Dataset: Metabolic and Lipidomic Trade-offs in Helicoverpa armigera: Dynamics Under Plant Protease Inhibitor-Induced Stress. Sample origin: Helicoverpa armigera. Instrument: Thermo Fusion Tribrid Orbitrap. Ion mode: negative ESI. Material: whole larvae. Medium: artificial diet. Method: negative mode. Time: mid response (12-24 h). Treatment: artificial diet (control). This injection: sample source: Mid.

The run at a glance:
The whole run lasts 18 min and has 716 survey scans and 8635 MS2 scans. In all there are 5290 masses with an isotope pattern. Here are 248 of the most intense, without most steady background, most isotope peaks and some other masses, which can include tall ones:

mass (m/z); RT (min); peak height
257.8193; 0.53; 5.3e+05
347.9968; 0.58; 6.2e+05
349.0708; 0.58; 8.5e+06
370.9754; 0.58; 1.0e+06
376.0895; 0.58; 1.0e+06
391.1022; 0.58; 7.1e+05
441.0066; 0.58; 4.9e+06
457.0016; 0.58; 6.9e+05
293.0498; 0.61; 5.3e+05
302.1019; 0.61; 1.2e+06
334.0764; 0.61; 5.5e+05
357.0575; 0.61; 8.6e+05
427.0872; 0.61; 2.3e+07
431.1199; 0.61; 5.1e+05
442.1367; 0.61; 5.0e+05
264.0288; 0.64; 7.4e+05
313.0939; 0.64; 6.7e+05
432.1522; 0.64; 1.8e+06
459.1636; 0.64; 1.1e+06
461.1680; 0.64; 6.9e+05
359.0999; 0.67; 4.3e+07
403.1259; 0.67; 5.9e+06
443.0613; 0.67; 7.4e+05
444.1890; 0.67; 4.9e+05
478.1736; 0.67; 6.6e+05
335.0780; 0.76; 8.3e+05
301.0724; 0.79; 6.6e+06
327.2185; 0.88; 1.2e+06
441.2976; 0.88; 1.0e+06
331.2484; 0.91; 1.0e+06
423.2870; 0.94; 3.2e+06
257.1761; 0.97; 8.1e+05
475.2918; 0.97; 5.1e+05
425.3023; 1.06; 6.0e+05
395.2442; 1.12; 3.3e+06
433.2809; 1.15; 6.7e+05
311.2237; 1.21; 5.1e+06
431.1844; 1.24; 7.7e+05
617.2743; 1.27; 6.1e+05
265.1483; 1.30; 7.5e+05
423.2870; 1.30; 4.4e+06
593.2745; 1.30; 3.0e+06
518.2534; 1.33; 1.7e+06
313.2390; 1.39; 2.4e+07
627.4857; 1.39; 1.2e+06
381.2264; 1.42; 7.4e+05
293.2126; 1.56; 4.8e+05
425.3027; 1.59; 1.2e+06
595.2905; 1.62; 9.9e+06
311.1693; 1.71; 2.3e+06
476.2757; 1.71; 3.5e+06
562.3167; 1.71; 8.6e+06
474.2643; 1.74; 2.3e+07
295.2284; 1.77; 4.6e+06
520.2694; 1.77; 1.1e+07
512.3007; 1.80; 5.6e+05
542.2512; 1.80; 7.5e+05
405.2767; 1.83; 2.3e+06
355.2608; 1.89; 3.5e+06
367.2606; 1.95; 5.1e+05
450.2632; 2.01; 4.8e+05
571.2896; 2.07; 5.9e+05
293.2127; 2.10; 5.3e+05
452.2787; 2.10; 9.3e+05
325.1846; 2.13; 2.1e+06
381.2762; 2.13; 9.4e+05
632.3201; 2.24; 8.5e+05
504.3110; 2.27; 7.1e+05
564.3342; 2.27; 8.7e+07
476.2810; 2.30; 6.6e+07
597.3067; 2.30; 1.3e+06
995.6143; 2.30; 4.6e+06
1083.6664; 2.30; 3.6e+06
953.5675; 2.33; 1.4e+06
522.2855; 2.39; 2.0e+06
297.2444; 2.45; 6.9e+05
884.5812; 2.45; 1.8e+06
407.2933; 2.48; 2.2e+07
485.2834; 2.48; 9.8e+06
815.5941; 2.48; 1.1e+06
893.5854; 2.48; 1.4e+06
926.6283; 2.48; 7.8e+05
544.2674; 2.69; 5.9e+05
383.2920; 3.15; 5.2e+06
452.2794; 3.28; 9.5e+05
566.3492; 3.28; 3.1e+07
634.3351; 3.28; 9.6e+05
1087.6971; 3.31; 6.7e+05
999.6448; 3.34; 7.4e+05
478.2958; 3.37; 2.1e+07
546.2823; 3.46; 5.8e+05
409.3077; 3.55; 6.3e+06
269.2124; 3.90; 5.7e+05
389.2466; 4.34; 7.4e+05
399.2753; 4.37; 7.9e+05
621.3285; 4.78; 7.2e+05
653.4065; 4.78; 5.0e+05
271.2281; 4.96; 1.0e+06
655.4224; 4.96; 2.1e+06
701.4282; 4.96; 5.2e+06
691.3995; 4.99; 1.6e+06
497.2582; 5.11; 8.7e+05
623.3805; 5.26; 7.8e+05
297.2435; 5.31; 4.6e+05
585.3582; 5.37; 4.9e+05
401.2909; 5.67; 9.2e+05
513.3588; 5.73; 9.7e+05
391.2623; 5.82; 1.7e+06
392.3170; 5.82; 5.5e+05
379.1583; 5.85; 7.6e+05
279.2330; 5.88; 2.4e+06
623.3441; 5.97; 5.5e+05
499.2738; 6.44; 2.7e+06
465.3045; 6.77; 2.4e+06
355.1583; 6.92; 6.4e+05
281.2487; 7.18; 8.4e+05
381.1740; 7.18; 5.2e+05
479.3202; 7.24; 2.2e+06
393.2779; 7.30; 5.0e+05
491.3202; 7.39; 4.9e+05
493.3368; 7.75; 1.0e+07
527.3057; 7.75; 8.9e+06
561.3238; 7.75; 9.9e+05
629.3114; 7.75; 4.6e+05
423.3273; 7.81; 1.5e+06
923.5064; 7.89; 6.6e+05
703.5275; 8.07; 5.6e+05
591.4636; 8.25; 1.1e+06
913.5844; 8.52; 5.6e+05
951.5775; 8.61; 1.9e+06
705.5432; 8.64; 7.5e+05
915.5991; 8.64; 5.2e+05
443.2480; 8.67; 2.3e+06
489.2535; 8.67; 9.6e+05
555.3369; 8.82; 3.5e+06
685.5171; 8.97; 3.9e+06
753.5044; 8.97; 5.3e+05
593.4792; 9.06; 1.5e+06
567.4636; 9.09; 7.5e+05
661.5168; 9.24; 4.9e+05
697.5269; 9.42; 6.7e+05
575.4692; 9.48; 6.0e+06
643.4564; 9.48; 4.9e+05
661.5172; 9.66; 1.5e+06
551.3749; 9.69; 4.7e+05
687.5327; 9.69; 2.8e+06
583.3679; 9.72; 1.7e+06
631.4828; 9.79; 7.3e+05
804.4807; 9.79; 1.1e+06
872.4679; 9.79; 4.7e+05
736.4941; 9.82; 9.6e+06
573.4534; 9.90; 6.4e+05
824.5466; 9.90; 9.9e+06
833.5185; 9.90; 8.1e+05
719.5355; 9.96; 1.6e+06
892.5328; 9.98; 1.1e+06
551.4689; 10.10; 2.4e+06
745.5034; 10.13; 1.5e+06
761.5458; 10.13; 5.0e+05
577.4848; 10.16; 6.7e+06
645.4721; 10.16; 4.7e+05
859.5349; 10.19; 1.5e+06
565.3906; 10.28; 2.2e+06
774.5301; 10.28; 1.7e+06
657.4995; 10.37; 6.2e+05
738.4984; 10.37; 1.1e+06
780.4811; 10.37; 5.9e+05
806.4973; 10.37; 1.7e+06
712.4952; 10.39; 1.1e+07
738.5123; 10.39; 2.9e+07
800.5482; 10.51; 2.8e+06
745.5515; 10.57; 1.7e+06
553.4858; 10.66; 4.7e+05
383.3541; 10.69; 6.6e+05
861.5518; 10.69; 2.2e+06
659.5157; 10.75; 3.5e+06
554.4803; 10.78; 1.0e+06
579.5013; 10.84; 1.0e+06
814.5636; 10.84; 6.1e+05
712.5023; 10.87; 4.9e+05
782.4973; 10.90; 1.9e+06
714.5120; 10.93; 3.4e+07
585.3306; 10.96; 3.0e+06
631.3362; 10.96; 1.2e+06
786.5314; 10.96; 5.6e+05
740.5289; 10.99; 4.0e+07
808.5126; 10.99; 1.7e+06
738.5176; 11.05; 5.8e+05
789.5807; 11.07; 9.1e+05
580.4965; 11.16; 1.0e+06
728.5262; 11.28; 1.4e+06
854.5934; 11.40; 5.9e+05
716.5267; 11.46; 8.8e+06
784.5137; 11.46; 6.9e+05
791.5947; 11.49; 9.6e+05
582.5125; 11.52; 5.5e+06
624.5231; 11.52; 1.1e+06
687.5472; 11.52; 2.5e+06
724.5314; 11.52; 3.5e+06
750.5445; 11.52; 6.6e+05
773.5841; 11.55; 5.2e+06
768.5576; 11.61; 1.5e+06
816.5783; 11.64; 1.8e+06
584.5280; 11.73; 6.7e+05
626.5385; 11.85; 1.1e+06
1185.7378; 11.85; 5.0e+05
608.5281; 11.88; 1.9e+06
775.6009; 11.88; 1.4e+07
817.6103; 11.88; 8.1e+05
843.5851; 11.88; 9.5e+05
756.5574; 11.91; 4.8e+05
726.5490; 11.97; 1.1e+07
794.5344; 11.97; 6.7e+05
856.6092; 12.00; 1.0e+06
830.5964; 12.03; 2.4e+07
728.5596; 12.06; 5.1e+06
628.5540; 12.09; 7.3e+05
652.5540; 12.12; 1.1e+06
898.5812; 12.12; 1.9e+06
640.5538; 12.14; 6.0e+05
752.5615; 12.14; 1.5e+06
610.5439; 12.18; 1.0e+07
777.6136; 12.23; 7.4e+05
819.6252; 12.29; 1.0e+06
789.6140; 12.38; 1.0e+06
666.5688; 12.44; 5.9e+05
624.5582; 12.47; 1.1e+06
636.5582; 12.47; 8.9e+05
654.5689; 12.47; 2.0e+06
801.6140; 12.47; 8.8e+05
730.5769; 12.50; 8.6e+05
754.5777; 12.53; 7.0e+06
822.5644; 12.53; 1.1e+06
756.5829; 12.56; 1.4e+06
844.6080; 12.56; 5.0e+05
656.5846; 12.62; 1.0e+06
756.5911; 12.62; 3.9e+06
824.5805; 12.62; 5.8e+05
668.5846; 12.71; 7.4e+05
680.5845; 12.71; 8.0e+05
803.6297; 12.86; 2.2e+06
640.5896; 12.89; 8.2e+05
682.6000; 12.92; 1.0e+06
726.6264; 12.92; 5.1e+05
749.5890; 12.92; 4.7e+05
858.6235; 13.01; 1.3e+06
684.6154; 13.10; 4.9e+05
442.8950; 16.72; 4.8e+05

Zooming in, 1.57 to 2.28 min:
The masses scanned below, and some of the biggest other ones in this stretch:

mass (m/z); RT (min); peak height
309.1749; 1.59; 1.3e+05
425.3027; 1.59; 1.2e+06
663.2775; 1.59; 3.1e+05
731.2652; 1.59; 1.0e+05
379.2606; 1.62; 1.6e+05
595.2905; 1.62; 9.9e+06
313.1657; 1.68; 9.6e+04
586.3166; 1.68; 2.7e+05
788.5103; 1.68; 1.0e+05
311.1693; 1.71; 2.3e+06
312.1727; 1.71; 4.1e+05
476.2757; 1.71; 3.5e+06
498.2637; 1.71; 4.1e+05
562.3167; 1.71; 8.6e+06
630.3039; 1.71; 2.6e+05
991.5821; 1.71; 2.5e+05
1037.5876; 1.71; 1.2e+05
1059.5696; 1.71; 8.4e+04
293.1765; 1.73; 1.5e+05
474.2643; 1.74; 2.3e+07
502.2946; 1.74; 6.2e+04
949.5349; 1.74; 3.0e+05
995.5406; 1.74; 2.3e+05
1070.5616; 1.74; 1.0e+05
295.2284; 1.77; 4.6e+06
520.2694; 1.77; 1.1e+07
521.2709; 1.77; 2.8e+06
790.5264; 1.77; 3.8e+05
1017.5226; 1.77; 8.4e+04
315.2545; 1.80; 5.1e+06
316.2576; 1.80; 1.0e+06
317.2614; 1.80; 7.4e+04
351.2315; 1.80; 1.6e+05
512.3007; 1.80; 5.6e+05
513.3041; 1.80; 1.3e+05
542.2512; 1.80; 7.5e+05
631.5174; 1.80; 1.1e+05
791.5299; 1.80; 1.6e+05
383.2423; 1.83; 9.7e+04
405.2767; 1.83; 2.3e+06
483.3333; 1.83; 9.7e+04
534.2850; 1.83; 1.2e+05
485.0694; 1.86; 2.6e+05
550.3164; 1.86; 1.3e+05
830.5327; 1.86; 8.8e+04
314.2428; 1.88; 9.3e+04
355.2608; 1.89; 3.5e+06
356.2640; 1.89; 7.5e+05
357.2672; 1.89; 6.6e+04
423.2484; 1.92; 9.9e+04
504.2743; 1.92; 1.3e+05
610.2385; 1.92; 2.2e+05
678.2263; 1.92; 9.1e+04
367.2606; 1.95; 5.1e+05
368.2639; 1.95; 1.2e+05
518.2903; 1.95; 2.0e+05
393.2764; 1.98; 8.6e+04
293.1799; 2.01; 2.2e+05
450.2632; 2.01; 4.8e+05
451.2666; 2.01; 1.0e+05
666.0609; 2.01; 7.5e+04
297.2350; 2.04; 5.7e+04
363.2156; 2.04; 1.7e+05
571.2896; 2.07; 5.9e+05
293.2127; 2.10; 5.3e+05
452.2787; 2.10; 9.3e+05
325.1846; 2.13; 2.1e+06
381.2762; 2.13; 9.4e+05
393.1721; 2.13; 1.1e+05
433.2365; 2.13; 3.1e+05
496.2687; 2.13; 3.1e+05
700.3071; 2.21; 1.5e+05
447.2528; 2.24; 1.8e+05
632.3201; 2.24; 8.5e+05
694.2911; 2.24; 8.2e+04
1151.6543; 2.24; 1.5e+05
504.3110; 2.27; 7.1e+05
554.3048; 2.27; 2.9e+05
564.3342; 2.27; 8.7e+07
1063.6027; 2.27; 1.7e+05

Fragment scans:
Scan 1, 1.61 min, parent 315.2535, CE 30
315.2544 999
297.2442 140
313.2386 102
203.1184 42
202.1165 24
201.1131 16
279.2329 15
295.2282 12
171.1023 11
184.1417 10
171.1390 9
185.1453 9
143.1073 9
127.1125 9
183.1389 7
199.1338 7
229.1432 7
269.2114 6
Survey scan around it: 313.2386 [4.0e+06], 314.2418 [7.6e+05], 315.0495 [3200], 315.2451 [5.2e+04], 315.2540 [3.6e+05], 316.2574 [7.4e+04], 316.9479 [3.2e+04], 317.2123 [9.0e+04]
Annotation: Likely 9,10-Dihydroxystearic acid, CCCCCCCCC(O)C(O)CCCCCCCC(=O)O or a close isomer (C18H36O4, [M-H]-). Estimated probability 0.79. Class: Fatty Acyls.

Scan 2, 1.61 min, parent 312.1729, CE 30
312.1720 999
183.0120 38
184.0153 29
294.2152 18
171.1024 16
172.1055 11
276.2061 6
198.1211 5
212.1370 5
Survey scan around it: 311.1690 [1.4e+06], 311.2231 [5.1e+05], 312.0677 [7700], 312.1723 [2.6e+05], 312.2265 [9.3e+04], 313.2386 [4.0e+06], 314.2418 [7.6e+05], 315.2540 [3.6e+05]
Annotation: Ion formula probably C17H27O3S-. What was isolated is the M+1 isotope of that ion.

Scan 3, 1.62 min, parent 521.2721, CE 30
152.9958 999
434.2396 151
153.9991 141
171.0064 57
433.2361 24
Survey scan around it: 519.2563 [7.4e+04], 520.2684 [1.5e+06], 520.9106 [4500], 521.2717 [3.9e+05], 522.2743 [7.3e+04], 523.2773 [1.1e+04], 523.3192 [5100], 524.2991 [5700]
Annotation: Ion formula C24H43NO9P-; adduct and structure open. Estimated probability 0.98. Class: Glycerophospholipids. What was isolated is the M+1 isotope of that ion.

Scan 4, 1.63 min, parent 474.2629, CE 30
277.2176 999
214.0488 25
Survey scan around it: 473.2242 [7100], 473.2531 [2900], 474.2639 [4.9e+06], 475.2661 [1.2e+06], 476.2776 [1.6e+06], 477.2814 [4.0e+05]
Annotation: Probably LPE 18:3, C23H42NO7P, as [M-H]-. Estimated probability 0.87.

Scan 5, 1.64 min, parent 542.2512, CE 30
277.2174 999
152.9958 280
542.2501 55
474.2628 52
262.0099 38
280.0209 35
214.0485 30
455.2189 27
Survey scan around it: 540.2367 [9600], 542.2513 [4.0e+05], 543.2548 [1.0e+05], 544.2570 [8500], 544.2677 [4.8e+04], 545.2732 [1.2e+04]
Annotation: Appears at about the same time as scan 4, and the two masses fit one molecule, C23H42NO7P, as [M-H]- there and [M-H+HCOONa]- here. Probably LPE 18:3, C23H42NO7P, as [M-H+HCOONa]-. This ion alone may not settle the call. Estimated probability 0.81.

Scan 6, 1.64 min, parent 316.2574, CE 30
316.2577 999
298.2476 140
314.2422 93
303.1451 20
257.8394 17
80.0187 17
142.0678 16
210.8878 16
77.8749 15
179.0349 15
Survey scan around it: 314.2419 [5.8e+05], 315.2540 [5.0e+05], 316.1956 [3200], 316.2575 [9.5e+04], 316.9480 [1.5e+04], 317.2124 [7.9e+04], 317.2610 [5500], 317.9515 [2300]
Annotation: Ion formula C18H35O4-; adduct and structure open. What was isolated is the M+1 isotope of that ion.

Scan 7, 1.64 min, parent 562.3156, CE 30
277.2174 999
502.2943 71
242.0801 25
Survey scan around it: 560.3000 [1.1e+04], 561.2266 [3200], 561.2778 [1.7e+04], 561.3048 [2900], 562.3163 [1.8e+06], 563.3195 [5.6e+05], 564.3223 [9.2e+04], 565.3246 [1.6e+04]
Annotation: C27H49NO9P-; most likely C26H48NO7P as [M+HCOO]-. No structure assigned. Estimated probability 0.94. Class: Glycerophospholipids.

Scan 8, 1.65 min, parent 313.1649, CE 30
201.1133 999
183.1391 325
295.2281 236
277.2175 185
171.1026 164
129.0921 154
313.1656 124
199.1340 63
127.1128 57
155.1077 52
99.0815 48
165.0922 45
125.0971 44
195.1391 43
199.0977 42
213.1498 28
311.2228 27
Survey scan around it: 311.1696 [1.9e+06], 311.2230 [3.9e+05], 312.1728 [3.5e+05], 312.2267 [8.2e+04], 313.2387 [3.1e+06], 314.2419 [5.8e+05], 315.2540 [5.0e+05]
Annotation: Ion formula probably C16H25O6-. Estimated probability 0.65. The spectrum may be mixed.

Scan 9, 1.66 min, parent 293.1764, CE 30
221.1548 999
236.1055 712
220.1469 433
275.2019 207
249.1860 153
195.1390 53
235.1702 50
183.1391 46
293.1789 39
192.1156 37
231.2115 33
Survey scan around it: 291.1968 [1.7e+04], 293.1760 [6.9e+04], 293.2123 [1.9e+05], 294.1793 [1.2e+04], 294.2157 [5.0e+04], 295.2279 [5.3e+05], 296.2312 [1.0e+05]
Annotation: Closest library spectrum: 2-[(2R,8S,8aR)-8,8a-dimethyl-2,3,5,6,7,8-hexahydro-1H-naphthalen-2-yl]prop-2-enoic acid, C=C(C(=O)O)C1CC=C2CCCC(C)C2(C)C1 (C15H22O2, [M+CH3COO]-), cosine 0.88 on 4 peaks; too weak to name it. Candidate ion formulas, none certain: C17H25O4- 0.92. The spectrum may be mixed.

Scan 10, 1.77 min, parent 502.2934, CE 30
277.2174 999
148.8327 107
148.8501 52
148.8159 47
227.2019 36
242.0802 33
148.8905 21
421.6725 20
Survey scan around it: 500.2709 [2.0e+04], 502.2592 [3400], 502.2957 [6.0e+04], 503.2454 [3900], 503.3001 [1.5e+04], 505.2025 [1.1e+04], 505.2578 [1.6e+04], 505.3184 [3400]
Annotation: Ion formula probably C25H45NO7P-. A better scan would help confirm this. Estimated probability 0.74.
Ranked candidates for C25H46NO7P [M-H]-:
  CCC=CCC=CCC=CCCCCCCCC(=O)OCC(O)COP(=O)(O)OCCN(C)C, p=13%
  something else, p=87%

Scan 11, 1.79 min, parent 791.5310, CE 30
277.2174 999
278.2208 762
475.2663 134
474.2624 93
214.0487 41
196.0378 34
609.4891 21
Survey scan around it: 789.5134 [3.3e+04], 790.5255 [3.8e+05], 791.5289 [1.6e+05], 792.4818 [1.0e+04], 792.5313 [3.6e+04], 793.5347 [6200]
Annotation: Ion formula probably C41H77NO11P-. What was isolated is the M+1 isotope of that ion. Estimated probability 0.73.

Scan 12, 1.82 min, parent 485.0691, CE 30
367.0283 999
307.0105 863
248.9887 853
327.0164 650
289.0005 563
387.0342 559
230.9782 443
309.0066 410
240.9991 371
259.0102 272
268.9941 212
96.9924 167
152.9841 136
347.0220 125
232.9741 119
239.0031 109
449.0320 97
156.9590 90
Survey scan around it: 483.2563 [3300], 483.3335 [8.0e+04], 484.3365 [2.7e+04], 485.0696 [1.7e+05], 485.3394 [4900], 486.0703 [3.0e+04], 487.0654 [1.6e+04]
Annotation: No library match. Candidate ion formulas, none certain: C19H21N2O9S2- 0.21.

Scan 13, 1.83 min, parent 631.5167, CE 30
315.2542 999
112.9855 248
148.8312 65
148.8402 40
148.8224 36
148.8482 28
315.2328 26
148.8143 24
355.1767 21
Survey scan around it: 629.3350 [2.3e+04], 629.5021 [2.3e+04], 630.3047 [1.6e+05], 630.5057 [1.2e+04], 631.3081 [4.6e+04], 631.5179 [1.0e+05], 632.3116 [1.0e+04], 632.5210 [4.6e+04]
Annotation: This mass peaks at the same time as that of scan 1, and together they fit one molecule, C18H36O4, as [M-H]- there and [2M-H]- here. The ion is then C36H71O8-.

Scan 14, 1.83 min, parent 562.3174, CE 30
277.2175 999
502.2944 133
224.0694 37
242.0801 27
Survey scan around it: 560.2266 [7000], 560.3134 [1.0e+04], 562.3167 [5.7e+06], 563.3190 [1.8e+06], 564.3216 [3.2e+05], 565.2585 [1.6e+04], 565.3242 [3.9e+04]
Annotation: C27H49NO9P-; most likely C26H48NO7P as [M+HCOO]-. No structure assigned. Estimated probability 0.95. Class: Glycerophospholipids.

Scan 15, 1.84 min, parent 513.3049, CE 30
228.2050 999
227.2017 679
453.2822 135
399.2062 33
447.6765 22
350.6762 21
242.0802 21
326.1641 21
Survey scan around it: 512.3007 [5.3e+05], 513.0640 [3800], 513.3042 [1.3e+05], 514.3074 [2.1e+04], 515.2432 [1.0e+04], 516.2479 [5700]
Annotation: Ion formula C23H47NO9P-; adduct and structure open. What was isolated is the M+1 isotope of that ion.

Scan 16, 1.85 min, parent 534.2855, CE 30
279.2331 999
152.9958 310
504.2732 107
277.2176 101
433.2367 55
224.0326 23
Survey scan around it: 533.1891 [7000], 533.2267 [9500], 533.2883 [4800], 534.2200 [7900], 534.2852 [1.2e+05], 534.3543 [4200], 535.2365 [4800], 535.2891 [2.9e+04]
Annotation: C25H45NO9P-; most likely C25H46NO9P as [M-H]-. No structure assigned. Estimated probability 0.84.
Ranked candidates for C25H46NO9P [M-H]-:
  CCCCCC=CCC=CCCCCCCCC(=O)OCC(O)COP(=O)(O)OCCNCC(=O)O (in silico), p=5%
  CCCCCC=CCC=CCCCCCCCC(=O)OCC(O)COP(=O)(O)OCC(N)C(=O)OC (in silico), p=4%
  CCCCCC=CCC=CCCCCCCCC(=O)OCC(O)COP(=O)(O)OCC(NC)C(=O)O (in silico), p=4%
  something else, p=87%

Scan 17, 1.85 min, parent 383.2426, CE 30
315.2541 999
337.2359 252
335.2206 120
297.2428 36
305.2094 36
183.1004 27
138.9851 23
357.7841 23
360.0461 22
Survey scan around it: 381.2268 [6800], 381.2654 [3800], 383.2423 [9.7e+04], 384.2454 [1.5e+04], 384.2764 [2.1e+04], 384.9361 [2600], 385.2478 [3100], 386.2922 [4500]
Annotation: This mass peaks at the same time as that of scan 1, and the two masses fit one molecule, C18H36O4, as [M-H]- there and [M-H+HCOONa]- here. That would make the ion C19H36NaO6-.

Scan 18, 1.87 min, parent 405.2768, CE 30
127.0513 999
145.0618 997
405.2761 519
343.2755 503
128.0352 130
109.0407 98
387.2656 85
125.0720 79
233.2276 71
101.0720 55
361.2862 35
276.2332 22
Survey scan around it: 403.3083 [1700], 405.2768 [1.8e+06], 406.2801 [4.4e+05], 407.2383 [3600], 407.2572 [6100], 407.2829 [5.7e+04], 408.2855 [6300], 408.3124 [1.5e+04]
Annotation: Probably FA 18:3 amide of glutamine, C23H38N2O4, as [M-H]-. Estimated probability 0.73.

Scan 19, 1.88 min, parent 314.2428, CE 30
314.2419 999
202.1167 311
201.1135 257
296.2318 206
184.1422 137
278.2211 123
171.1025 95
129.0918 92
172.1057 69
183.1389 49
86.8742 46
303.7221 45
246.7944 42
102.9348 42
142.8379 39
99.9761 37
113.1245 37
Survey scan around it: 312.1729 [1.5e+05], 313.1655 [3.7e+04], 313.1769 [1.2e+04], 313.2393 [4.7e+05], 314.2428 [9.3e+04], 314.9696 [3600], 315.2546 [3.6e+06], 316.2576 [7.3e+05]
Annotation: Ion formula probably C18H33O4-. What was isolated is the M+1 isotope of that ion.

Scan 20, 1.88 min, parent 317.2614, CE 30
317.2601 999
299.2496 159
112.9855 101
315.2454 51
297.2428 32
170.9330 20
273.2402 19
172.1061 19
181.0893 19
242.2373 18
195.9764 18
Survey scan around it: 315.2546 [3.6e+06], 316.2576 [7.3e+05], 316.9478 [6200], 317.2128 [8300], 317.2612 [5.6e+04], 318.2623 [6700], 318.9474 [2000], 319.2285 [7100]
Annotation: Ion formula probably C18H35O4-. What was isolated is the M+2 isotope of that ion.

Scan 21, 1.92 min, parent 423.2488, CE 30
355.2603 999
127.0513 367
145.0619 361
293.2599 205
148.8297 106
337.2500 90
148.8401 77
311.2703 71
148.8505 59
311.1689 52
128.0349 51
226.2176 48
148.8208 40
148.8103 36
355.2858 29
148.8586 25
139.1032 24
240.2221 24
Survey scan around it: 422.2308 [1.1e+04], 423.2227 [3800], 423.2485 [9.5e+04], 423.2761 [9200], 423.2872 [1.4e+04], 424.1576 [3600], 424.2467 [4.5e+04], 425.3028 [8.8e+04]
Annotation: Likely Gln-C14:0, CCCCCCCCCCCCCC(=O)NC(CCC(N)=O)C(=O)O or a close isomer (C19H36N2O4, [M-H+HCOONa]-). Estimated probability 0.78. Class: Carboxylic acids and derivatives. This ion alone may not settle the call.

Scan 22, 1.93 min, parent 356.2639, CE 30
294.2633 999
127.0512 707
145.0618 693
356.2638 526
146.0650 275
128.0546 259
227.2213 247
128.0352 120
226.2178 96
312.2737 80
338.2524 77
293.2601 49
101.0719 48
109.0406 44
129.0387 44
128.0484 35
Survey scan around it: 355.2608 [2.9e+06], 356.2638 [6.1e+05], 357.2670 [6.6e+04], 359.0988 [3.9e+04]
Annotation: Ion formula C19H35N2O4-; adduct and structure open. What was isolated is the M+1 isotope of that ion.

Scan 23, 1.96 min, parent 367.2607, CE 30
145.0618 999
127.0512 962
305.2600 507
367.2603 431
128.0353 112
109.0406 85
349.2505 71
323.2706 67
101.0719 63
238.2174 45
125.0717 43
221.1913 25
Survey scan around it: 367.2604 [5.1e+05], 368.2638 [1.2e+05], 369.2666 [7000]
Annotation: A weak lead: FA 15:1 amide of glutamine, C20H36N2O4, [M-H]-. Estimated probability 0.62.

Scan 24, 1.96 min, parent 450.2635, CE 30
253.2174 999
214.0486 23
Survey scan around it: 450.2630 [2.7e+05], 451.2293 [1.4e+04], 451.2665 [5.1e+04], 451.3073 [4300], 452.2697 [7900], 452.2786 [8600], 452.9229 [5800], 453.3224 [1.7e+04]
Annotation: A weak lead: LPE 16:1, C21H42NO7P, [M-H]-. Estimated probability 0.64.

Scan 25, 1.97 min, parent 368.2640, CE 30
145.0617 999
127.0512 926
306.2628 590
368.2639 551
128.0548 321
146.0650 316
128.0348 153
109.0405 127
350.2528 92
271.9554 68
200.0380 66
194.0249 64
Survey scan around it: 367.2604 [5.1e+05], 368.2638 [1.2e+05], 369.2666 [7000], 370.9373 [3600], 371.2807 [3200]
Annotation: A weak lead: FA 15:1 amide of glutamine, C20H36N2O4, [M-H]-. What was isolated is the M+1 isotope of that ion. Estimated probability 0.57.

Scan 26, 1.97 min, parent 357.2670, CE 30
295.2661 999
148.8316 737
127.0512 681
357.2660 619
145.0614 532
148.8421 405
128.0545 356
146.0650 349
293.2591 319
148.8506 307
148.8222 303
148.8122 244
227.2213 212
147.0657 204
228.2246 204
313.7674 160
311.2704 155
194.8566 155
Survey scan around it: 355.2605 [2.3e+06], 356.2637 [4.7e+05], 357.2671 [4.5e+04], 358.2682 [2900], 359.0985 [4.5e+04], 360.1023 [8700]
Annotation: Ion formula probably C19H35N2O4-. What was isolated is the M+2 isotope of that ion.

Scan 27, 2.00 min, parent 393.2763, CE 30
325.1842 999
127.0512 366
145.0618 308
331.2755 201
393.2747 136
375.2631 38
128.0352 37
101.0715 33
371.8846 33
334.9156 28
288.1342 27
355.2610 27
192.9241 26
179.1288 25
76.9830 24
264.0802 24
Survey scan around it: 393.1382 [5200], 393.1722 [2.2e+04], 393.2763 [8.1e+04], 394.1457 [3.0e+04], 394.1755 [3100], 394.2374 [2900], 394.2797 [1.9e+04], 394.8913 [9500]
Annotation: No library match. No confident formula.

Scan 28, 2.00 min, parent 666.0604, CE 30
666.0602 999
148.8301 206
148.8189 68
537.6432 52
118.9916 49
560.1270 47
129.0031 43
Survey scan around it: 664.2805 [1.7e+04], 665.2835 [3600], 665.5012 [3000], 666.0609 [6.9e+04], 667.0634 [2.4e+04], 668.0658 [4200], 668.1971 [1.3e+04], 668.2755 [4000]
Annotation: Likely inorganic or metal-containing ion. Estimated probability 0.65.

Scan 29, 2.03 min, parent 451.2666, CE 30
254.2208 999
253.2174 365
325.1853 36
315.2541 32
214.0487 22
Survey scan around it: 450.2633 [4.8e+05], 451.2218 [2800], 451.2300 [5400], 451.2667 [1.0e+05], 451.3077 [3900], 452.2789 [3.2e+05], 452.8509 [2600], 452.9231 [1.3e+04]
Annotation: Ion formula C21H41NO7P-; adduct and structure open. What was isolated is the M+1 isotope of that ion.

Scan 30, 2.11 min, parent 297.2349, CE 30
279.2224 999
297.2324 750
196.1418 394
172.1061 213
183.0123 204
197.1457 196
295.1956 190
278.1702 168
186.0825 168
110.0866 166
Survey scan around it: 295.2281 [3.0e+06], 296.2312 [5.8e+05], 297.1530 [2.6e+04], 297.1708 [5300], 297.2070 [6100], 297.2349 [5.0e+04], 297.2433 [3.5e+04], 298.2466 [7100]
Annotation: Ion formula probably C18H31O3-. What was isolated is the M+2 isotope of that ion. The spectrum may be mixed.

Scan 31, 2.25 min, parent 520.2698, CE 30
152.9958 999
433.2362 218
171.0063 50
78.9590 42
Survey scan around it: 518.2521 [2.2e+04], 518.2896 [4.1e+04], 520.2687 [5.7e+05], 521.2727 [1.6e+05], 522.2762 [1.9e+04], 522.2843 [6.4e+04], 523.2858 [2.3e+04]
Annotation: This mass peaks at the same time as that of scan 4, and together they fit one molecule, C23H42NO7P, as [M-H]- there and [M+HCOO]- here. Going by this scan only: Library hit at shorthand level: LPS 18:2 | C24H44NO9P | [M-H]-. The chain is known only by its carbons and double bonds.

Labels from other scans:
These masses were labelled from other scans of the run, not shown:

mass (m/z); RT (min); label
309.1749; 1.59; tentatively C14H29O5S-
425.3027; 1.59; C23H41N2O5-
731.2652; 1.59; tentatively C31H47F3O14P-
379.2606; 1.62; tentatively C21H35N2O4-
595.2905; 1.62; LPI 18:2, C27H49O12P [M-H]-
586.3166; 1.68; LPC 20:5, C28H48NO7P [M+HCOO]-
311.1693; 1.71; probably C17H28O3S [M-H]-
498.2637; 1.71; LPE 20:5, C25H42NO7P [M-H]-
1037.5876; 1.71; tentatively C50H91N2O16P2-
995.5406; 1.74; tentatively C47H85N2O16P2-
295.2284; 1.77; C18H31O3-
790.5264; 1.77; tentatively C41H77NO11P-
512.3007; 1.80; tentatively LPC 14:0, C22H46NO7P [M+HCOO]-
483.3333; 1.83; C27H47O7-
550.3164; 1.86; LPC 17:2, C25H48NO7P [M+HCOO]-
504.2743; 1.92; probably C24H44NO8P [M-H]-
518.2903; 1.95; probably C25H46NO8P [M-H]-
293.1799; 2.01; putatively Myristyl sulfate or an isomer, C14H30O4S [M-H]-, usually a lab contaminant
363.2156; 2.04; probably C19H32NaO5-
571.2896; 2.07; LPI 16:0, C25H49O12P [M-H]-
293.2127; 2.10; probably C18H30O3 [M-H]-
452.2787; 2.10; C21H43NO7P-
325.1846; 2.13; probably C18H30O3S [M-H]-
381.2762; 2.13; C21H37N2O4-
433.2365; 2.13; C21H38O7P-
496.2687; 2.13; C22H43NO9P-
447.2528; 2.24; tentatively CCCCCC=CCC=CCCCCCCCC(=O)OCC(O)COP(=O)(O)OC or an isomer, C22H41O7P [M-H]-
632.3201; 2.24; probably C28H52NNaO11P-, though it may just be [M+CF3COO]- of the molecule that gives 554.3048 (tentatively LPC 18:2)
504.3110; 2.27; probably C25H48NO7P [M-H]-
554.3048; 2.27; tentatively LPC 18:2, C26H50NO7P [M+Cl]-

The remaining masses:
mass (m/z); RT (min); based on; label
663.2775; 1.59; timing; probably [M-H+HCOONa]- of the molecule that gives 595.2905 (LPI 18:2)
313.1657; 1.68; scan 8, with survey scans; probably an isotope peak of 311.1693, and not the ion that its scan alone suggests
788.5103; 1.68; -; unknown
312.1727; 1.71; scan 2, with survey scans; probably an isotope peak of 311.1693
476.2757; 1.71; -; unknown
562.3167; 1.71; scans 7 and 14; probably C26H48NO7P [M+HCOO]-
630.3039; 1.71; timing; probably [M+HCOO+HCOONa]- of the molecule that gives 562.3167 (C26H48NO7P)
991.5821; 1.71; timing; probably [M-H]- of the molecule that gives 1037.5876 (tentatively C49H90N2O14P2)
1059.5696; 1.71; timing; probably [M-H+HCOONa]- of the molecule that gives 1037.5876 (tentatively C49H90N2O14P2)
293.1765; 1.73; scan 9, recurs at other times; unknown (perhaps background, or a peak's tail)
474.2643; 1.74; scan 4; likely LPE 18:3, C23H42NO7P [M-H]-
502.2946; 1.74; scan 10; tentatively C25H45NO7P-
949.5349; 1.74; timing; probably [2M-H]- of the molecule that gives 474.2643 (likely LPE 18:3)
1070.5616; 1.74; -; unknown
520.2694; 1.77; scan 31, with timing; putatively LPS 18:2, C24H44NO9P [M-H]-, though it may just be [M+HCOO]- of the molecule that gives 474.2643 (likely LPE 18:3)
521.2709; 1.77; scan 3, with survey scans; probably an isotope peak of 520.2694
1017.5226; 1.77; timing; probably [M-H+HCOONa]- of the molecule that gives 995.5406 (tentatively C46H84N2O14P2)
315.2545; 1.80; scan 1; likely 9,10-Dihydroxystearic acid or an isomer, C18H36O4 [M-H]-
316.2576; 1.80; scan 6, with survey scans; probably an isotope peak of 315.2545
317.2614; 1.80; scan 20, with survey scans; probably an isotope peak of 315.2545
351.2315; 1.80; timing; probably [M+Cl]- of the molecule that gives 315.2545 (likely 9,10-Dihydroxystearic acid or an isomer)
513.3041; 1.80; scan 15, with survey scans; probably an isotope peak of 512.3007
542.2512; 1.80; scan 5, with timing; probably [M-H+HCOONa]- of the molecule that gives 474.2643 (likely LPE 18:3)
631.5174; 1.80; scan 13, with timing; probably [2M-H]- of the molecule that gives 315.2545 (likely 9,10-Dihydroxystearic acid or an isomer)
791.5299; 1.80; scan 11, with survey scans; probably an isotope peak of 790.5264
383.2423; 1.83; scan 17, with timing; probably [M-H+HCOONa]- of the molecule that gives 315.2545 (likely 9,10-Dihydroxystearic acid or an isomer)
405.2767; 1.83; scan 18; likely FA 18:3 amide of glutamine, C23H38N2O4 [M-H]-
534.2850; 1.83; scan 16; probably C25H46NO9P [M-H]-
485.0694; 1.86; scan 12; unknown
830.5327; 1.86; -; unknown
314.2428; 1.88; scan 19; perhaps an isotope peak of C18H33O4-
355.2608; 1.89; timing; probably [M-H]- of the molecule that gives 423.2484 (likely Gln-C14:0 or an isomer)
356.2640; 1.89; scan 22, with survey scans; probably an isotope peak of 355.2608
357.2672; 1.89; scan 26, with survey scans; probably an isotope peak of 355.2608
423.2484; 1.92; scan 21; likely Gln-C14:0 or an isomer, C19H36N2O4 [M-H+HCOONa]-
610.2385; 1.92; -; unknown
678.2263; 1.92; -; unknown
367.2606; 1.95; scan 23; tentatively FA 15:1 amide of glutamine, C20H36N2O4 [M-H]-
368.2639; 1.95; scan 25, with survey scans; probably an isotope peak of 367.2606
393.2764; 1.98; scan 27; unknown
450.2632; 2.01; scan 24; tentatively LPE 16:1, C21H42NO7P [M-H]-
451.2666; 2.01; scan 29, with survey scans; probably an isotope peak of 450.2632
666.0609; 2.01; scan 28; probably an inorganic or metal-containing ion
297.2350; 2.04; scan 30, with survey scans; probably an isotope peak of 295.2281
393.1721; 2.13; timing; probably [M-H+HCOONa]- of the molecule that gives 325.1846 (C18H30O3S)
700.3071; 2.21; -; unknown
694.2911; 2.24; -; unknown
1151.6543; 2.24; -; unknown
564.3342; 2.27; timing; probably [M+HCOO]- of the molecule that gives 554.3048 (tentatively LPC 18:2)
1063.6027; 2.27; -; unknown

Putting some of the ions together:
- At 1.62 min, 2 masses probably come from one molecule, LPI 18:2 (C27H49O12P): 595.2905 [M-H]- and 663.2775 [M-H+HCOONa]-.
- At 1.71 min, 2 masses probably come from one molecule, C26H48NO7P: 562.3167 [M+HCOO]- and 630.3039 [M+HCOO+HCOONa]-.
- At 1.71 min, 3 masses probably come from one molecule, C49H90N2O14P2: 1037.5876 [M+HCOO]-, 991.5821 [M-H]- and 1059.5696 [M-H+HCOONa]-.
- At 1.74 min, 3 masses probably come from one molecule, likely LPE 18:3 (C23H42NO7P): 474.2643 [M-H]-, 542.2512 [M-H+HCOONa]- and 949.5349 [2M-H]-.
- At 1.74 min, 2 masses probably come from one molecule, C46H84N2O14P2: 995.5406 [M+HCOO]- and 1017.5226 [M-H+HCOONa]-.
- At 1.80 min, 4 masses probably come from one molecule, likely 9,10-Dihydroxystearic acid or an isomer (C18H36O4): 315.2545 [M-H]-, 351.2315 [M+Cl]-, 383.2423 [M-H+HCOONa]- and 631.5174 [2M-H]-.
- At 1.92 min, 2 masses probably come from one molecule, likely Gln-C14:0 or an isomer (C19H36N2O4): 423.2484 [M-H+HCOONa]- and 355.2608 [M-H]-.
- At 2.13 min, 2 masses probably come from one molecule, C18H30O3S: 325.1846 [M-H]- and 393.1721 [M-H+HCOONa]-.
- At 2.27 min, 2 masses probably come from one molecule, tentatively LPC 18:2 (C26H50NO7P): 554.3048 [M+Cl]- and 564.3342 [M+HCOO]-.